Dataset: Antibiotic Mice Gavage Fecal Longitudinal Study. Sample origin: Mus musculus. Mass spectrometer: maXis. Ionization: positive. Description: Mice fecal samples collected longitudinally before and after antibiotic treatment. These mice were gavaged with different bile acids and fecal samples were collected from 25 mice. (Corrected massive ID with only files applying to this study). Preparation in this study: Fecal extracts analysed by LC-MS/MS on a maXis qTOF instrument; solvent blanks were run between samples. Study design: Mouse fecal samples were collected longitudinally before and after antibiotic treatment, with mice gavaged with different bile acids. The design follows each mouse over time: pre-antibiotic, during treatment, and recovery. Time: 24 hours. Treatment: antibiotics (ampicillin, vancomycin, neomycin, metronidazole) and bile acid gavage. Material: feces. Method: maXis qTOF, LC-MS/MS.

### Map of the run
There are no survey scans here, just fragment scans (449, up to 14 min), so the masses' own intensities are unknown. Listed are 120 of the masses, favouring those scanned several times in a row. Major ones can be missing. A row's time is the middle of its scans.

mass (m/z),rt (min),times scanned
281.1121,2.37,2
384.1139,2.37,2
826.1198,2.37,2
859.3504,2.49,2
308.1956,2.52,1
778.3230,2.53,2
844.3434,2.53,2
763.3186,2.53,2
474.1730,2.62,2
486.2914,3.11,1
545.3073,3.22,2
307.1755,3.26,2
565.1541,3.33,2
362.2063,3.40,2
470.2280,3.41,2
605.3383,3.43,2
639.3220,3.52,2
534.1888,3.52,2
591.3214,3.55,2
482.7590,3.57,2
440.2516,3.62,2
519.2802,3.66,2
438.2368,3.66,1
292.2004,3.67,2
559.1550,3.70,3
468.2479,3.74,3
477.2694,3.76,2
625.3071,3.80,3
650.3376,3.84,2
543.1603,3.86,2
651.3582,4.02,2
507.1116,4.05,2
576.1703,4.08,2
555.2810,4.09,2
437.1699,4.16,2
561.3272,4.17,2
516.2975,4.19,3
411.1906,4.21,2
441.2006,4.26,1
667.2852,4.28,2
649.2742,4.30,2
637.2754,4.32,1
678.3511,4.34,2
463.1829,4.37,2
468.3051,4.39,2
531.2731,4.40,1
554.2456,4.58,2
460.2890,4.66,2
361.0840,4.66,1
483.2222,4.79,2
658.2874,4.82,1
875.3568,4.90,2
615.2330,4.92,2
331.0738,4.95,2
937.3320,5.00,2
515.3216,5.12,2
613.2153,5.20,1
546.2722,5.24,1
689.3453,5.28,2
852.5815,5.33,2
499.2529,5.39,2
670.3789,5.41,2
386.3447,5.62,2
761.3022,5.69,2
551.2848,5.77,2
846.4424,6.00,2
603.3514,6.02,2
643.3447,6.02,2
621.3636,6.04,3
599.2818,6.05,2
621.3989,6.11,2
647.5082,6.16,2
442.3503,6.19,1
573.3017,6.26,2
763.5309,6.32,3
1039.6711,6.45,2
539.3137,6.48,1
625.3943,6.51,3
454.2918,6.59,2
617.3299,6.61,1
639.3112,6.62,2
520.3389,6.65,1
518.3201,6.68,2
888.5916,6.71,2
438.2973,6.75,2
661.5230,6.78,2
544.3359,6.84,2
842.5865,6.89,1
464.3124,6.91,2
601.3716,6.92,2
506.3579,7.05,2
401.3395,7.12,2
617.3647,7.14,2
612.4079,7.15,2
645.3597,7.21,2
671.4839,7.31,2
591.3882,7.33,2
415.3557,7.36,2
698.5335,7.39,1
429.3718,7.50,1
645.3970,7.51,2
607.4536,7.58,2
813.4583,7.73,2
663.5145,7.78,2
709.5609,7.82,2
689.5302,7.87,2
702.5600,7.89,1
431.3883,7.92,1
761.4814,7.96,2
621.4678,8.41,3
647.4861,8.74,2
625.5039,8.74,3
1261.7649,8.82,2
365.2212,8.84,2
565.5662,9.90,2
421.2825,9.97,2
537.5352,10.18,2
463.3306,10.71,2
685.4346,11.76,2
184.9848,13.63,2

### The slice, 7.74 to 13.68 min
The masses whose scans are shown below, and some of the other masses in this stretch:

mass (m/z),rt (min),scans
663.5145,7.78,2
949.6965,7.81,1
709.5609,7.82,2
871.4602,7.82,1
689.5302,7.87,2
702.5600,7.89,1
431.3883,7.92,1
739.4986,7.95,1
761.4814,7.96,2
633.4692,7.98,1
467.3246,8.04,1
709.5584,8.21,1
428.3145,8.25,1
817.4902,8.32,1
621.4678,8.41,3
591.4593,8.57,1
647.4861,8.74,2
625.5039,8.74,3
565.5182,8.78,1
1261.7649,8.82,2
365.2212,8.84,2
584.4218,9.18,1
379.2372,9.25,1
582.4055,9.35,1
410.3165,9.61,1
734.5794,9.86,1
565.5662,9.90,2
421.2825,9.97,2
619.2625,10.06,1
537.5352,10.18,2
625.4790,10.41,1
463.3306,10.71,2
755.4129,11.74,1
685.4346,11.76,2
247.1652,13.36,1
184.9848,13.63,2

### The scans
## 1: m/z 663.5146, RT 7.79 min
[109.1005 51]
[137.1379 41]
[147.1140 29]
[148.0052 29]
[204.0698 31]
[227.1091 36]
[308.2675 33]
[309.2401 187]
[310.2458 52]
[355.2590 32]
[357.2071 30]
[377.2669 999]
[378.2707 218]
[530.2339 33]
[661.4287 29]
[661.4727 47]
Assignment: Tentative composition C38H72NaO7+.
Peak formulas, by exact mass: 377.2669 = C21H38NaO4+; 109.1005 = C8H13+

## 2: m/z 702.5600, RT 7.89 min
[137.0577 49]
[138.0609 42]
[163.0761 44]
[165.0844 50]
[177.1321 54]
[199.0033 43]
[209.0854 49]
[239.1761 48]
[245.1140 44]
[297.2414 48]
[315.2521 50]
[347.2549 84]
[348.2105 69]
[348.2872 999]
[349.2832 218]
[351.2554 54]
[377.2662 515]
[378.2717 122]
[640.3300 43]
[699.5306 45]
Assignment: Tentative composition C43H76NO6+. A better scan would help confirm this.
Peak formulas, by exact mass: 377.2662 = C23H37O4+; 348.2872 = C22H38NO2+; 347.2549 = C22H35O3+; 315.2521 = C18H35O4+; 297.2414 = C18H33O3+

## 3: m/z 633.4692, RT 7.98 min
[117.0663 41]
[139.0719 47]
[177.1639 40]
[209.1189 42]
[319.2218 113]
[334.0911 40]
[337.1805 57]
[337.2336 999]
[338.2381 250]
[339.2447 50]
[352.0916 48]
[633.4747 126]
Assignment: Tentative composition C36H66NaO7+.
Ranked candidates for C36H66O7 [M+Na]+: CCCCCC=CCC(O)C(O)CCCCCCCC(=O)OC(CCCCCCCC(=O)O)C(O)CC=CCCCCC (in silico): 0.06; CCCCCC=CCC(O)C(O)CCCCCCCC(=O)OC(CC=CCCCCC)C(O)CCCCCCCC(=O)O (in silico): 0.03; CCCCCCC(O)CC=CCCCCCCC(O)C(=O)OC(CCCCCCC=CCC(O)CCCCCC)C(=O)O (in silico): 0.03; none of these: 0.88
Peak formulas, by exact mass: 633.4747 = C36H66NaO7+ precursor; 319.2218 = C18H32NaO3+; 177.1639 = C13H21+; 139.0719 = C6H12NaO2+

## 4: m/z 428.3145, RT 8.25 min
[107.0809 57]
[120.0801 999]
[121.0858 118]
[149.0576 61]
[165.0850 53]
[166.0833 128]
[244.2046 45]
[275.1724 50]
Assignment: A weak lead: FA 18:2 amide of phenylalanine, C27H41NO3, [M+H]+.
Peak formulas, by exact mass: 244.2046 = C17H26N+ (loss of C10H16O3); 120.0801 = C8H10N+

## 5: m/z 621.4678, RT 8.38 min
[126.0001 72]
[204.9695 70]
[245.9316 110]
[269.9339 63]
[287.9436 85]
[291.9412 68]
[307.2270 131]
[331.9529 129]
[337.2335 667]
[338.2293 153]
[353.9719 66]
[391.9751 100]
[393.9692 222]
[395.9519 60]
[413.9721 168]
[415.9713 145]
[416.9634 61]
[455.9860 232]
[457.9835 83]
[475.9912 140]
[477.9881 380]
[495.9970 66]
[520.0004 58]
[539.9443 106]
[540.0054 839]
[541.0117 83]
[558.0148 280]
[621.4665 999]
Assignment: Tentative composition C35H66NaO7+. A better scan would help confirm this. Some main peaks are unassigned, so the spectrum may be mixed.

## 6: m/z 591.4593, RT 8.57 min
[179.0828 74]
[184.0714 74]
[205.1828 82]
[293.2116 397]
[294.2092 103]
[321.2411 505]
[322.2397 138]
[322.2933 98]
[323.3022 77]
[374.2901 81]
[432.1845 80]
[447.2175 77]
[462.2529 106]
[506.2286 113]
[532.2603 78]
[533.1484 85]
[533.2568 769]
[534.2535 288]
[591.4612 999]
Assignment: Tentative composition C34H64NaO6+. A better scan would help confirm this.

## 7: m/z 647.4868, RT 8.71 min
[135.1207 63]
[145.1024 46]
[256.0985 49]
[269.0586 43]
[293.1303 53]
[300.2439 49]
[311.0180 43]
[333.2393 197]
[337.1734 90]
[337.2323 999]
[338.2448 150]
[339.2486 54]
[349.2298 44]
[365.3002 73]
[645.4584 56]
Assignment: Tentative composition C37H68NaO7+. Another ion of the same compound would help confirm this.
Peak formulas, by exact mass: 365.3002 = C21H42NaO3+; 338.2448 = C20H34O4+•; 337.2323 = C18H34NaO4+

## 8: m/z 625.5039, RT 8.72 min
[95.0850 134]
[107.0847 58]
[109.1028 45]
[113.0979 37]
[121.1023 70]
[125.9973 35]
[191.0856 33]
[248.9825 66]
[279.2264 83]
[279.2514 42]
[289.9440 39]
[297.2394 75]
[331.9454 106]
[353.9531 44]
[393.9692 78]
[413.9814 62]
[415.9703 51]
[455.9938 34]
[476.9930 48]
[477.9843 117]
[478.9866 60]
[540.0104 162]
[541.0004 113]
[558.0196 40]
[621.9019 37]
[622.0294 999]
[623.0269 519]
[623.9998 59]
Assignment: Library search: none. Formula: undetermined. Small ions: 107.0847 C8H11+, 95.0850 C7H11+.

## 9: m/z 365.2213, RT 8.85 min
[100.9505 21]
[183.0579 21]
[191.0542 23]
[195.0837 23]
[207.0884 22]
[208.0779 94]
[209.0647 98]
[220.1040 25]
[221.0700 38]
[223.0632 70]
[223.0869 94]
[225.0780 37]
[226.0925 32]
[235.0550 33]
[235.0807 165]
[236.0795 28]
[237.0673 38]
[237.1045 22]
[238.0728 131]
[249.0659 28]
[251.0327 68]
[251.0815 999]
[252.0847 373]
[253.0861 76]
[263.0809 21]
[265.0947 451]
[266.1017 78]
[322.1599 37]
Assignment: Likely formula C23H28N2O2 ([M+H]+, ion C23H29N2O2+). A better scan would help confirm this.
Peak formulas, by exact mass: 265.0947 = C16H13N2O2+ (loss of C7H16); 251.0815 = C15H11N2O2+ (loss of C8H18); 238.0728 = C14H10N2O2+•; 223.0869 = C14H11N2O+ (loss of C9H18O)

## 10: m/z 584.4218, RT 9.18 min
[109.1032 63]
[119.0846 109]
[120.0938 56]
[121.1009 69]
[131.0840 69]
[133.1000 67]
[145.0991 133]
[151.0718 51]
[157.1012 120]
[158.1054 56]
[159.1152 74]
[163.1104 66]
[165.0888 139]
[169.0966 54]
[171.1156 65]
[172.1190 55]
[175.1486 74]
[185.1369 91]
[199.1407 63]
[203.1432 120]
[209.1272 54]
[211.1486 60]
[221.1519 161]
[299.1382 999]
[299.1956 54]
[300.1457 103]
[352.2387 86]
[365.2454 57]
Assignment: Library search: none. Formula: undetermined. Small ions: 171.1156 C13H15+, 157.1012 C12H13+, 133.1000 C10H13+, 121.1009 C9H13+, 119.0846 C9H11+.

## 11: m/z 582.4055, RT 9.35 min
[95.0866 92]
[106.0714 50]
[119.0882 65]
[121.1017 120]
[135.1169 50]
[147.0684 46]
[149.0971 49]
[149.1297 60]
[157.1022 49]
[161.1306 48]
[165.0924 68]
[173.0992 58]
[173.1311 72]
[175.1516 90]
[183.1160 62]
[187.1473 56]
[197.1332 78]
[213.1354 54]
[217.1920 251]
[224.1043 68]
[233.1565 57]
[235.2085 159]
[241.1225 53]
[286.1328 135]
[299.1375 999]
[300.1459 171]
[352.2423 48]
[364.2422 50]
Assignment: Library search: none. Formula: undetermined. Small ions: 135.1169 C10H15+, 121.1017 C9H13+.

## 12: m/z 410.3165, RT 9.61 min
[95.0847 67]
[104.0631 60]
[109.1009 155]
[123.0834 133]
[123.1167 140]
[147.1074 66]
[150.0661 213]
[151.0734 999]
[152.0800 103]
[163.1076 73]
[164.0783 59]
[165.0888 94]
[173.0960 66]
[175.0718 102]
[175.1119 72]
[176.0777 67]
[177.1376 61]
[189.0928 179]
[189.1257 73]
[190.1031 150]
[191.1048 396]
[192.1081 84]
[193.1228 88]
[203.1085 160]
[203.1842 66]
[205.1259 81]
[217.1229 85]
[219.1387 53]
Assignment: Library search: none. Formula: undetermined. Small ions: 123.1167 C9H15+, 109.1009 C8H13+, 95.0847 C7H11+.

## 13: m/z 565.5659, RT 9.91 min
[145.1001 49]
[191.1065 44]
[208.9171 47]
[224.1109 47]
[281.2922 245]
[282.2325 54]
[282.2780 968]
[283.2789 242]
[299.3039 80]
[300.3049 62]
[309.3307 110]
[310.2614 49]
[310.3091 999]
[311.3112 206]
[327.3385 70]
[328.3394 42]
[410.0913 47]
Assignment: Likely N-[2-(hexadecanoylamino)ethyl]octadecanamide, CCCCCCCCCCCCCCCCCC(=O)NCCNC(=O)CCCCCCCCCCCCCCC or a close isomer (C36H72N2O2, [M+H]+).
Peak formulas, by exact mass: 310.3091 = C20H40NO+; 299.3039 = C18H39N2O+; 282.2780 = C18H36NO+; 281.2922 = C18H37N2+; 145.1001 = C11H13+

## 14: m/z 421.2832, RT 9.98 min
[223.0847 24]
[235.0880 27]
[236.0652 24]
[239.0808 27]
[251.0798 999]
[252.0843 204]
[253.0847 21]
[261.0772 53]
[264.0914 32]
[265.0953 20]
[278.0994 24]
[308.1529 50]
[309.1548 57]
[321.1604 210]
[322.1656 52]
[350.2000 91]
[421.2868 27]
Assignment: Likely formula C27H36N2O2 ([M+H]+, ion C27H37N2O2+). A better scan would help confirm this.
Ranked candidates for C27H36N2O2 [M+H]+: 1-(2-ethylhexylamino)-4-(pentylamino)anthracene-9,10-dione, CCCCCNc1ccc(NCC(CC)CCCC)c2c1C(=O)c1ccccc1C2=O: 0.09; CCCCCCCCNc1ccc(NCCCCC)c2c1C(=O)c1ccccc1C2=O (in silico): 0.07; none of these: 0.84
Peak formulas, by exact mass: 421.2868 = C27H37N2O2+ precursor; 321.1604 = C20H21N2O2+ (loss of C7H16); 251.0798 = C15H11N2O2+ (loss of C12H26)

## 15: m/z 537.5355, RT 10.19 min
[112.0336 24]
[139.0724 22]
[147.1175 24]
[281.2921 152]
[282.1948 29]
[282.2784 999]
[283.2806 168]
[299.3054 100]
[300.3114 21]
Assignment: Tentatively N-[2-(hexadecanoylamino)ethyl]hexadecanamide, CCCCCCCCCCCCCCCC(=O)NCCNC(=O)CCCCCCCCCCCCCCC or a related isomer (C34H68N2O2, [M+H]+).
Peak formulas, by exact mass: 299.3054 = C18H39N2O+; 282.2784 = C18H36NO+; 281.2921 = C18H37N2+

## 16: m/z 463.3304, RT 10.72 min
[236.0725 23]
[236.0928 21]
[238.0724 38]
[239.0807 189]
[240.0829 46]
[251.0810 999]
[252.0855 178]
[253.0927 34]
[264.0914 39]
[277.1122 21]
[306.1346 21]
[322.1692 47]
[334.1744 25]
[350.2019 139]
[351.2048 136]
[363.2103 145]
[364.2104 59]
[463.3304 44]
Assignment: Tentatively 1,4-bis(octylamino)anthracene-9,10-dione, CCCCCCCCNc1ccc(NCCCCCCCC)c2c1C(=O)c1ccccc1C2=O or a related isomer (C30H42N2O2, [M+H]+). Likely class: Anthracenes.
Peak formulas, by exact mass: 463.3304 = C30H43N2O2+ precursor; 351.2048 = C22H27N2O2+ (loss of C8H16); 251.0810 = C15H11N2O2+; 239.0807 = C14H11N2O2+

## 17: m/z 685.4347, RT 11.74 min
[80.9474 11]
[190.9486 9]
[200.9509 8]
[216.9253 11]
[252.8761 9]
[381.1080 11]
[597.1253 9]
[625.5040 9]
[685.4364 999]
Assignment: Tentative composition C42H63NaO4P+. Another ion of the same compound would help confirm this.

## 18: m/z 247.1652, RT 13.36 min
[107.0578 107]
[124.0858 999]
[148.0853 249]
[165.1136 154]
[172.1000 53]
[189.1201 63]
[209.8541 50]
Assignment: Tentative composition C12H19N6+.
Peak formulas, by exact mass: 165.1136 = C8H13N4+ (loss of C4H6N2); 148.0853 = C8H10N3+ (loss of C4H9N3); 124.0858 = C6H10N3+ (loss of C6H9N3)

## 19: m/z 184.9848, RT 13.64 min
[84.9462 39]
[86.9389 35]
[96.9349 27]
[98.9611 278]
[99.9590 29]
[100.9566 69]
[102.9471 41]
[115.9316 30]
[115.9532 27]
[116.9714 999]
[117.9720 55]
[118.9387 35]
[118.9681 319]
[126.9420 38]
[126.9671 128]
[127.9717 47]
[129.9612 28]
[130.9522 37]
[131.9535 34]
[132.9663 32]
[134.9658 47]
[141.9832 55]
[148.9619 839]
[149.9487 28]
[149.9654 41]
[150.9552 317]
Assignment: Likely inorganic or metal-containing ion.

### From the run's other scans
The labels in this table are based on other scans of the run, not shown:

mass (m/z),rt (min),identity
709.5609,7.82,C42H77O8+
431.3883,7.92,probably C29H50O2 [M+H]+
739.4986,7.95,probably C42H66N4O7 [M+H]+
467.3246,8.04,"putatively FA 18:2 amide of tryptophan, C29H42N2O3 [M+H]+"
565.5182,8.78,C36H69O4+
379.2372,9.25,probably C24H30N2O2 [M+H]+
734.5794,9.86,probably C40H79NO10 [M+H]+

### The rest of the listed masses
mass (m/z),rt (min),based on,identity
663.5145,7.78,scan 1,tentatively C38H72NaO7+
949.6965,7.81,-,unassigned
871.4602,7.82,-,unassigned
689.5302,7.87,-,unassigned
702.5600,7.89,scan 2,tentatively C43H76NO6+
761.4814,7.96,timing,probably [M+Na]+ of the molecule that gives 739.4986 (C42H66N4O7)
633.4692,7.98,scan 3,tentatively C36H66NaO7+
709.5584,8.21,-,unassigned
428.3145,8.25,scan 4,"tentatively FA 18:2 amide of phenylalanine, C27H41NO3 [M+H]+"
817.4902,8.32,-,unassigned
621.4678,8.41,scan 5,tentatively C35H66NaO7+ (the spectrum may be mixed)
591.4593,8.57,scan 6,tentatively C34H64NaO6+
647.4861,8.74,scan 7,tentatively C37H68NaO7+
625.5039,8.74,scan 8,unassigned
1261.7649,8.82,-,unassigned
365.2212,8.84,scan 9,probably C23H28N2O2 [M+H]+
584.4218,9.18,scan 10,unassigned
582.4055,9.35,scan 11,unassigned
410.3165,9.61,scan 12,unassigned
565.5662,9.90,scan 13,"likely N-[2-(hexadecanoylamino)ethyl]octadecanamide or an isomer, C36H72N2O2 [M+H]+, usually a lab contaminant"
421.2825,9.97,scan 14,probably C27H36N2O2 [M+H]+
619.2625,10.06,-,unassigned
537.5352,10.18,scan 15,"tentatively N-[2-(hexadecanoylamino)ethyl]hexadecanamide or an isomer, C34H68N2O2 [M+H]+, usually a lab contaminant"
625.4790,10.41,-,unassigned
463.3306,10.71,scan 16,"tentatively 1,4-bis(octylamino)anthracene-9,10-dione or an isomer, C30H42N2O2 [M+H]+, usually a lab contaminant"
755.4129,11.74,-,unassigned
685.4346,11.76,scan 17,tentatively C42H63NaO4P+
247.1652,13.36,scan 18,tentatively C12H19N6+
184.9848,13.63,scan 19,probably an inorganic or metal-containing ion

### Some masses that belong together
- At 7.95 min, 2 masses probably come from one molecule, C42H66N4O7: 739.4986 [M+H]+ and 761.4814 [M+Na]+.